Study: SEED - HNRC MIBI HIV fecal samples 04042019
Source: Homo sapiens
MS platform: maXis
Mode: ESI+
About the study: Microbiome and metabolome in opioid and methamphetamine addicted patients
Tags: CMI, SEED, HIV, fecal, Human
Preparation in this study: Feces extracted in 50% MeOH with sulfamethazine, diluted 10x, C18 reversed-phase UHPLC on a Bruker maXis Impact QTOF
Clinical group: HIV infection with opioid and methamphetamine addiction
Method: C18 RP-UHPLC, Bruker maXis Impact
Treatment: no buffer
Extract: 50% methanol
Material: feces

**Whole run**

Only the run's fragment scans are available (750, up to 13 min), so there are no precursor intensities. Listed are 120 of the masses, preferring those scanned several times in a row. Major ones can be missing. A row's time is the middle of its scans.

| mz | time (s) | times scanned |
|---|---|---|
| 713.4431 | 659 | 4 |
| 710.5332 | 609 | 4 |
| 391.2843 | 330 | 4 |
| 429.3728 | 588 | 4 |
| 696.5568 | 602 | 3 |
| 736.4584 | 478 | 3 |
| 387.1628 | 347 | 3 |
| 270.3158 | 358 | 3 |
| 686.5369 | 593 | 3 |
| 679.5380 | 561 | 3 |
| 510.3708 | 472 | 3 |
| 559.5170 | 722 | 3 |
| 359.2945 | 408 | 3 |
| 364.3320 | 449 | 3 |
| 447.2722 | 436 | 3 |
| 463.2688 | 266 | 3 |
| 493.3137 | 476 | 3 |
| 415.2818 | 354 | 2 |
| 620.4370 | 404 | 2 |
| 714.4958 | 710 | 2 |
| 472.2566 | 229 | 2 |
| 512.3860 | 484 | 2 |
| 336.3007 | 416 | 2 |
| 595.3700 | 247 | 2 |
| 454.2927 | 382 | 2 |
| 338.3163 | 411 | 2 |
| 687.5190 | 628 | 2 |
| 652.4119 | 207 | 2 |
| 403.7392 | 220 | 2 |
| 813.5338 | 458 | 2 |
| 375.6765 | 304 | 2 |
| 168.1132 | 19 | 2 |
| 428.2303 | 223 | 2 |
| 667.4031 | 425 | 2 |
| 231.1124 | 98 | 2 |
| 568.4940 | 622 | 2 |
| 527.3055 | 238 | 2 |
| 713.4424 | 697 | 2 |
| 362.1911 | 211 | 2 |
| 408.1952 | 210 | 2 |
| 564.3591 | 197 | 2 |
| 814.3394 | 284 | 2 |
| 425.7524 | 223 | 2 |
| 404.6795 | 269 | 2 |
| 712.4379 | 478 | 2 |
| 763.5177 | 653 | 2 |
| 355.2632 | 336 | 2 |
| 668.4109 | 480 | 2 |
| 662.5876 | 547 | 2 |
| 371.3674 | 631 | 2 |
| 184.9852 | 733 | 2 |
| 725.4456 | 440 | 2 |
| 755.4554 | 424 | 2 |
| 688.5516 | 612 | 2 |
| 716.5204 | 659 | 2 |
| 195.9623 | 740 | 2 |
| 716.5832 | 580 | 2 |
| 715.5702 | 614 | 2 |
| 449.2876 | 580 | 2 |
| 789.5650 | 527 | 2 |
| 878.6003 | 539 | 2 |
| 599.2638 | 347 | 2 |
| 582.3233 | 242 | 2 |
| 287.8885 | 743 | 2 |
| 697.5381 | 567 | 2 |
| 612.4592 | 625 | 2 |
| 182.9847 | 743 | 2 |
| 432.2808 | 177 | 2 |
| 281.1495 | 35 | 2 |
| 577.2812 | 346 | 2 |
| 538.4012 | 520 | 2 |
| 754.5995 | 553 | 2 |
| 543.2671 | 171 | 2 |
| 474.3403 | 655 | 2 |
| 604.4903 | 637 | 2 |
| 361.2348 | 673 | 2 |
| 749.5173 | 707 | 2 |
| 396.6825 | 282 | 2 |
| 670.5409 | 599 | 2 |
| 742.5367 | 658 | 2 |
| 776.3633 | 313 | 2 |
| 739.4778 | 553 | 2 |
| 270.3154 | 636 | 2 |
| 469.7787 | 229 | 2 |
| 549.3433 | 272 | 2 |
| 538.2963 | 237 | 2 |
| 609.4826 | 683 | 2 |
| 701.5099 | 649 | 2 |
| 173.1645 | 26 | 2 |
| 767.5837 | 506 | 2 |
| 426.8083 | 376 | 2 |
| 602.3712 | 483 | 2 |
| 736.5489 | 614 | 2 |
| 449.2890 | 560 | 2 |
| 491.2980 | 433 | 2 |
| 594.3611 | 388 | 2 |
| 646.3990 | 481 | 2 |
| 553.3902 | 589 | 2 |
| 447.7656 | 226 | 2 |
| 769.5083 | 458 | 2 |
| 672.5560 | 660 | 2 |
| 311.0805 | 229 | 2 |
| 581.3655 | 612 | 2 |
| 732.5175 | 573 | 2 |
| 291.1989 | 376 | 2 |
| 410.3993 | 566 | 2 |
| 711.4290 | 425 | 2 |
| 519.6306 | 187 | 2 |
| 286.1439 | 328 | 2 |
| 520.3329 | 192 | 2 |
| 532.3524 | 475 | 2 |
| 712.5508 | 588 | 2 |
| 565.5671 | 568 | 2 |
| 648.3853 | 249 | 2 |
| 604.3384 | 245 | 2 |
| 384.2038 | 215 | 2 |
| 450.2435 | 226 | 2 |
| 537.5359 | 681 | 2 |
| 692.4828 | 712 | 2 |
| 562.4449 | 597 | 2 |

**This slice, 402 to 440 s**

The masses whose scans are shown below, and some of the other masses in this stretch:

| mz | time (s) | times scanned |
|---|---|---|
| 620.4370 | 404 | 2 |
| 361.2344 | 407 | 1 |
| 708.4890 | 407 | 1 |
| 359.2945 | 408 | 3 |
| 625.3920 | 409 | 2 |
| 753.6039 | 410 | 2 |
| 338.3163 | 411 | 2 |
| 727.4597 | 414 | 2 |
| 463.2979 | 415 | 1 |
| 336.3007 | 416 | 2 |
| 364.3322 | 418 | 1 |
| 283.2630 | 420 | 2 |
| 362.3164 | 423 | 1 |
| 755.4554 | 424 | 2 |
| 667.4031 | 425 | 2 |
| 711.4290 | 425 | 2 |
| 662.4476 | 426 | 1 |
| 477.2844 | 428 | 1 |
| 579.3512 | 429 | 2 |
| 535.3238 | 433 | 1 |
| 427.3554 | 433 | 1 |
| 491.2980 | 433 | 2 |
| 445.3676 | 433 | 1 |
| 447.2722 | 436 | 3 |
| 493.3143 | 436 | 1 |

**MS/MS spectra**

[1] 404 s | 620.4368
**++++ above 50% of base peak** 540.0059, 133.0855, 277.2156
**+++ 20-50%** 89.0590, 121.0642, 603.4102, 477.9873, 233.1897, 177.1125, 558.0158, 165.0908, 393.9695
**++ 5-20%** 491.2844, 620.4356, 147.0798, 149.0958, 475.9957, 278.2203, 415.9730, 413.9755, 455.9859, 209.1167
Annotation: Composition C32H62NO10+; not identified further. Likely class: Benzene and substituted derivatives.
Annotated peaks:
  89.0590 C4H9O2+
  121.0642 C8H9O+
  133.0855 C6H13O3+
  147.0798 C10H11O+
  149.0958 C10H13O+
  165.0908 C10H13O2+
  177.1125 C8H17O4+
  209.1167 C12H17O3+
  233.1897 C16H25O+
  277.2156 C18H29O2+
  491.2844 C24H43O10+
  603.4102 C32H59O10+ loss of NH3
  620.4356 precursor

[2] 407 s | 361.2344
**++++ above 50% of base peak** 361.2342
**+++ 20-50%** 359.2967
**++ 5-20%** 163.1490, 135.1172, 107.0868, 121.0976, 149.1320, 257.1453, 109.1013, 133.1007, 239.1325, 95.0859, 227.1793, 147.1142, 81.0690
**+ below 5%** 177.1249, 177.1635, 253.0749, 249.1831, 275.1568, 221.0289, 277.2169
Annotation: Tentative composition C20H34NaO4+. This scan alone may not settle the call.

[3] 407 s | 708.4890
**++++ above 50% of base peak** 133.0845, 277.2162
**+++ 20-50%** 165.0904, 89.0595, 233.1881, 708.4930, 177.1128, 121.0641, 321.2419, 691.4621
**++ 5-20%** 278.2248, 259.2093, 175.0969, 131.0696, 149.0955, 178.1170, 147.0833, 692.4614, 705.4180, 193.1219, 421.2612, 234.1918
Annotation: Composition C36H70NO12+; not identified further. This scan alone may not settle the call.
Annotated peaks:
  89.0595 C4H9O2+
  121.0641 C8H9O+
  131.0696 C6H11O3+
  149.0955 C10H13O+
  165.0904 C10H13O2+
  175.0969 C8H15O4+
  193.1219 C12H17O2+
  277.2162 C18H29O2+
  321.2419 C20H33O3+
  691.4621 C36H67O12+ loss of NH3
  708.4930 precursor

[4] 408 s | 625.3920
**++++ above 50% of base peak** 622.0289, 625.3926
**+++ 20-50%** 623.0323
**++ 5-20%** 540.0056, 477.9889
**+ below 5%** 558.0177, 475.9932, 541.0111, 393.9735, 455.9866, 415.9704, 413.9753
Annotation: Composition C32H58NaO10+; not identified further. This ion alone may not settle the call. Much of the strong signal is not assigned to this ion.

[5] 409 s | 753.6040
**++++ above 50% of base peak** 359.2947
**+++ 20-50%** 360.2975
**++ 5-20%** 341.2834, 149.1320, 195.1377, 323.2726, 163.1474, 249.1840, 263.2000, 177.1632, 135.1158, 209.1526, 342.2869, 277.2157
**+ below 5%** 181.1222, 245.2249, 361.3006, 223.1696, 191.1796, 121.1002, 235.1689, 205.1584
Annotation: Composition C48H81O6+; not identified further.
Annotated peaks:
  121.1002 C9H13+
  135.1158 C10H15+
  149.1320 C11H17+
  163.1474 C12H19+
  177.1632 C13H21+
  181.1222 C11H17O2+
  191.1796 C14H23+
  195.1377 C12H19O2+
  209.1526 C13H21O2+
  223.1696 C14H23O2+
  245.2249 C18H29+
  249.1840 C16H25O2+
  263.2000 C17H27O2+
  277.2157 C18H29O2+
  323.2726 C24H35+
  341.2834 C24H37O+
  359.2947 C24H39O2+

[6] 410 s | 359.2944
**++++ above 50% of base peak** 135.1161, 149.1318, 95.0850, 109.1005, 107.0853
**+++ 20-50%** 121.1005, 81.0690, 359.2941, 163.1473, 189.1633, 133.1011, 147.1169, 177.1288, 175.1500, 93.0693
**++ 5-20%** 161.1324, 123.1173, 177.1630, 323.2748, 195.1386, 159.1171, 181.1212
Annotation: [M+H-H2O]+ of C24H40O3; best candidate, uncertain: Lithocholic acid, CC(CCC(=O)O)C1CCC2C3CCC4CC(O)CCC4(C)C3CCC12C.
Annotated peaks:
  81.0690 C6H9+
  93.0693 C7H9+
  95.0850 C7H11+
  107.0853 C8H11+
  109.1005 C8H13+
  121.1005 C9H13+
  123.1173 C9H15+
  133.1011 C10H13+
  135.1161 C10H15+
  147.1169 C11H15+
  149.1318 C11H17+
  159.1171 C12H15+
  161.1324 C12H17+
  163.1473 C12H19+
  177.1630 C13H21+
  181.1212 C11H17O2+
  189.1633 C14H21+
  359.2941 precursor
Candidates for C24H40O3 [M+H-H2O]+, with the chance of each:
  Lithocholic acid, CC(CCC(=O)O)C1CCC2C3CCC4CC(O)CCC4(C)C3CCC12C 60%
  CC(CCC(=O)O)C1CCC2C3CCC4CCCC(O)C4(C)C3CCC12C 4%
  7alpha-Hydroxy-5beta-cholan-24-oic Acid, CC(CCC(=O)O)C1CCC2C3C(O)CC4CCCCC4(C)C3CCC12C 3%
  other 33%

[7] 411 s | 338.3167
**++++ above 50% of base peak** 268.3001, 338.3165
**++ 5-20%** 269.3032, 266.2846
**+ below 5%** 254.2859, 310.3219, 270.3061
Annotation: Ranked ion formulas (unconfirmed): C20H40N3O+ 0.54. If right, neutral C20H39N3O, [M+H]+.

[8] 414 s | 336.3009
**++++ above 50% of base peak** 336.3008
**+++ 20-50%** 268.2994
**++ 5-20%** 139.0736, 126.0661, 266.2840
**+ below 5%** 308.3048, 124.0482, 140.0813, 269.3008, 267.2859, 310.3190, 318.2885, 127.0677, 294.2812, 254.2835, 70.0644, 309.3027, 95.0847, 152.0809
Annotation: C20H38N3O+ fits the precursor's mass; [M+H]+ of C20H37N3O. Structure not assigned.
Annotated peaks:
  126.0661 C5H8N3O+
  139.0736 C6H9N3O+•
  140.0813 C6H10N3O+
  266.2840 C18H36N+ loss of C2H2N2O
  268.2994 C18H38N+ loss of C2N2O
  308.3048 C19H38N3+ loss of CO
  318.2885 C20H36N3+ loss of H2O
  336.3008 precursor

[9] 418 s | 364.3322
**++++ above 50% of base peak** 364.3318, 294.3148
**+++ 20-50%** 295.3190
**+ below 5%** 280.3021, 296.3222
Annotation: Ranked ion formulas (unconfirmed): C22H42N3O+ 0.30.

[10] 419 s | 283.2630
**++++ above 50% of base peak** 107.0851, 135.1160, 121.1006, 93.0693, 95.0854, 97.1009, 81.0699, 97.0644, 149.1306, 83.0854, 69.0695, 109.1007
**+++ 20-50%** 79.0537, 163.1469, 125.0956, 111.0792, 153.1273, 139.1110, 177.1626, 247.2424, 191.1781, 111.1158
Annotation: Ion C18H35O2+, likely [M+H]+ of C18H34O2; structure open.
Annotated peaks:
  69.0695 C5H9+
  79.0537 C6H7+
  81.0699 C6H9+
  83.0854 C6H11+
  93.0693 C7H9+
  95.0854 C7H11+
  97.0644 C6H9O+
  97.1009 C7H13+
  107.0851 C8H11+
  109.1007 C8H13+
  111.0792 C7H11O+
  111.1158 C8H15+
  121.1006 C9H13+
  125.0956 C8H13O+
  135.1160 C10H15+
  139.1110 C9H15O+
  153.1273 C10H17O+

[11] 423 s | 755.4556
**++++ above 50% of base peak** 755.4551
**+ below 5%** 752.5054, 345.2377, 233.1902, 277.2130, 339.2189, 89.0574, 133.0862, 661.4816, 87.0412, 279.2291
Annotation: Tentative composition C38H68NaO13+. This ion alone may not settle the call.

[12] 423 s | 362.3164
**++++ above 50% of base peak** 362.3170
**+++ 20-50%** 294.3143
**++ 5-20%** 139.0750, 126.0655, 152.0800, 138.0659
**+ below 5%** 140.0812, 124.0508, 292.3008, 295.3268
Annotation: Tentative composition C22H40N3O+.
Annotated peaks:
  124.0508 C5H6N3O+
  126.0655 C5H8N3O+
  138.0659 C6H8N3O+
  294.3143 C20H40N+ loss of C2N2O
  362.3170 precursor

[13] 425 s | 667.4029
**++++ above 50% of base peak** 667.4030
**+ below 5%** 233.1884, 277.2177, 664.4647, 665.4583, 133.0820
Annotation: Composition C34H60NaO11+; not identified further. This ion alone may not settle the call.

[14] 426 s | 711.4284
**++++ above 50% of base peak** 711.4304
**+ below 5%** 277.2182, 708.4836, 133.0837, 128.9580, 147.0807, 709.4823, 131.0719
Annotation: Tentative composition C36H64NaO12+. This ion alone may not settle the call.

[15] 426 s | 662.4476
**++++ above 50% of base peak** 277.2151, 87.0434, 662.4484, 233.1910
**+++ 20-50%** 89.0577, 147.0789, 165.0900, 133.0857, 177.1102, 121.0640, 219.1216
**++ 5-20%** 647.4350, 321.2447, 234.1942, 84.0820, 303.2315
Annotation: [M+NH4]+ of C34H60O11; a weak lead is CCCCCCCCc1ccc(OCCOCCOCCOCCOCCOCCOCCOCCOCCOC(C)=O)cc1 or something close to it.
Annotated peaks:
  87.0434 C4H7O2+
  121.0640 C8H9O+
  133.0857 C6H13O3+
  165.0900 C10H13O2+
  219.1216 C10H19O5+
  277.2151 C18H29O2+
  303.2315 C20H31O2+
  321.2447 C23H31N+•
  662.4484 precursor
Candidates for C34H60O11 [M+NH4]+, with the chance of each:
  CCCCCCCCc1ccc(OCCOCCOCCOCCOCCOCCOCCOCCOCCOC(C)=O)cc1 22%
  CC(=O)OCCOCCOCCOCCOCCOCCOCCOCCOCCOc1ccc(C(C)(C)CC(C)(C)C)cc1 (in silico) 6%
  other 72%

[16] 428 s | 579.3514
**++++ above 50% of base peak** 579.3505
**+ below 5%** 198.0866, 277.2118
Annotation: Ion C30H52NaO9+, likely [M+Na]+ of C30H52O9; structure open. This ion alone may not settle the call.

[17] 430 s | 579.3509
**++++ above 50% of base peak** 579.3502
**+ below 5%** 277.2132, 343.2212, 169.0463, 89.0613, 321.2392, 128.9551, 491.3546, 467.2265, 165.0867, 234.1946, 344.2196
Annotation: Composition C30H52NaO9+; not identified further. This ion alone may not settle the call.

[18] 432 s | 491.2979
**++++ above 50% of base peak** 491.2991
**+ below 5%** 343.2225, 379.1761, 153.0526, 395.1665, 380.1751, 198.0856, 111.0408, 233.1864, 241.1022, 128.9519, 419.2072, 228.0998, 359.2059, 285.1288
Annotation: Tentative composition C26H44NaO7+.

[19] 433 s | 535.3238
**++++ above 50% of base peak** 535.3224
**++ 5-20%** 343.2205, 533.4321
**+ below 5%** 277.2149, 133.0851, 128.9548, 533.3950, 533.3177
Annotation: Composition C28H48NaO8+; not identified further. This scan alone may not settle the call.

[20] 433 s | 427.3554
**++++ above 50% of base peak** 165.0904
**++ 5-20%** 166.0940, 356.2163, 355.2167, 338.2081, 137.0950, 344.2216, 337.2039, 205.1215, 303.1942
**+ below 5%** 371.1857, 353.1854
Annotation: Tentative composition C29H47O2+.
Annotated peaks:
  137.0950 C9H13O+
  165.0904 C10H13O2+
  205.1215 C13H17O2+
Candidates for C29H46O2 [M+H]+, with the chance of each:
  CC(C)=CCCC(C)=CCCC(C)CCCC1(C)CCc2c(C)c(O)c(C)c(C)c2O1 44%
  CC(C)=CCCC(C)=CCCC(C)=CCCC(C)CCc1c(C)c(O)c(C)c(C)c1O 4%
  other 52%

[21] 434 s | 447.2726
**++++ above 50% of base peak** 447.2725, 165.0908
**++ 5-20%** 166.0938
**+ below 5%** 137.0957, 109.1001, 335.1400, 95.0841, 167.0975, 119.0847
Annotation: Ion C24H40NaO6+, likely [M+Na]+ of C24H40O6; structure open. This scan alone may not settle the call.
Annotated peaks:
  109.1001 C8H13+
  137.0957 C9H13O+
  165.0908 C10H13O2+
  447.2725 precursor

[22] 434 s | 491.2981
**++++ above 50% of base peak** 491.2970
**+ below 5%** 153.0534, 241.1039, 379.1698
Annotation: Composition C26H44NaO7+; not identified further.
Annotated peaks:
  153.0534 C8H9O3+
  241.1039 C10H18NaO5+
  491.2970 precursor

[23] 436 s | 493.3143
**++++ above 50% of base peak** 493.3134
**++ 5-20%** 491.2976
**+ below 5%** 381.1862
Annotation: Tentative composition C26H46NaO7+. This scan alone may not settle the call.

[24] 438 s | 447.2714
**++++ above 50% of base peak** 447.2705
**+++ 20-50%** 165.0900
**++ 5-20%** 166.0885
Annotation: Ion C24H40NaO6+, likely [M+Na]+ of C24H40O6; structure open. This scan alone may not settle the call.
Annotated peaks:
  165.0900 C10H13O2+
  447.2705 precursor
Candidates for C24H40O6 [M+Na]+, with the chance of each:
  CC(=O)OCCOCCOCCOCCOc1ccc(C(C)(C)CC(C)(C)C)cc1 (in silico) 11%
  other 89%

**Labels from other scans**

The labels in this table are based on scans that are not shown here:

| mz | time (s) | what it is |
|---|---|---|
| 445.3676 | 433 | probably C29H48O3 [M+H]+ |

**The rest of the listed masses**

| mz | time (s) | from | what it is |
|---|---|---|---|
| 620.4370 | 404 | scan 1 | C32H62NO10+ |
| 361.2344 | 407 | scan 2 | tentatively C20H34NaO4+ |
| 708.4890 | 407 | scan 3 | probably C36H70NO12+ |
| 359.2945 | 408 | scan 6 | tentatively Lithocholic acid, C24H40O3 [M+H-H2O]+ |
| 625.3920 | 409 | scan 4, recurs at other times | probably C32H58NaO10+ (the spectrum may be mixed) (perhaps background, or a peak's tail) |
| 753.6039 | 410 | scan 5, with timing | probably [2M+H]+ of the molecule that gives 359.2945 (tentatively Lithocholic acid) |
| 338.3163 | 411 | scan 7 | unknown |
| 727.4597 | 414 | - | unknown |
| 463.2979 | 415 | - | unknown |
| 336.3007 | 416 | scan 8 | probably C20H37N3O [M+H]+ |
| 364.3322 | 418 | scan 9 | unknown |
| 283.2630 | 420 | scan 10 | probably C18H34O2 [M+H]+ |
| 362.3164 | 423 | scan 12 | tentatively C22H40N3O+ |
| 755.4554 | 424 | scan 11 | tentatively C38H68NaO13+ |
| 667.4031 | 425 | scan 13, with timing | probably [M+Na]+ of the molecule that gives 662.4476 (C34H60O11), usually a lab contaminant |
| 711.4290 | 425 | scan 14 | tentatively C36H64NaO12+ |
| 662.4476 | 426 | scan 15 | tentatively CCCCCCCCc1ccc(OCCOCCOCCOCCOCCOCCOCCOCCOCCOC(C)=O)cc1 or an isomer, C34H60O11 [M+NH4]+, usually a lab contaminant |
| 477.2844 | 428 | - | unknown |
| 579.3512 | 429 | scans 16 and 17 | probably C30H52O9 [M+Na]+ |
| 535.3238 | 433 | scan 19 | probably C28H48NaO8+ |
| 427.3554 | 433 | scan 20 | tentatively C29H47O2+ |
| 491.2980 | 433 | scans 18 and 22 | tentatively C26H44NaO7+ |
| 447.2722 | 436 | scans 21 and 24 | probably C24H40O6 [M+Na]+ |
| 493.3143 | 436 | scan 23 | tentatively C26H46NaO7+ |

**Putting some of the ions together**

- At 408 s, 2 masses probably come from one molecule, tentatively Lithocholic acid (C24H40O3): 359.2945 [M+H-H2O]+ and 753.6039 [2M+H]+.
- At 426 s, 2 masses probably come from one molecule, tentatively CCCCCCCCc1ccc(OCCOCCOCCOCCOCCOCCOCCOCCOCCOC(C)=O)cc1 or an isomer (C34H60O11), usually a lab contaminant: 662.4476 [M+NH4]+ and 667.4031 [M+Na]+.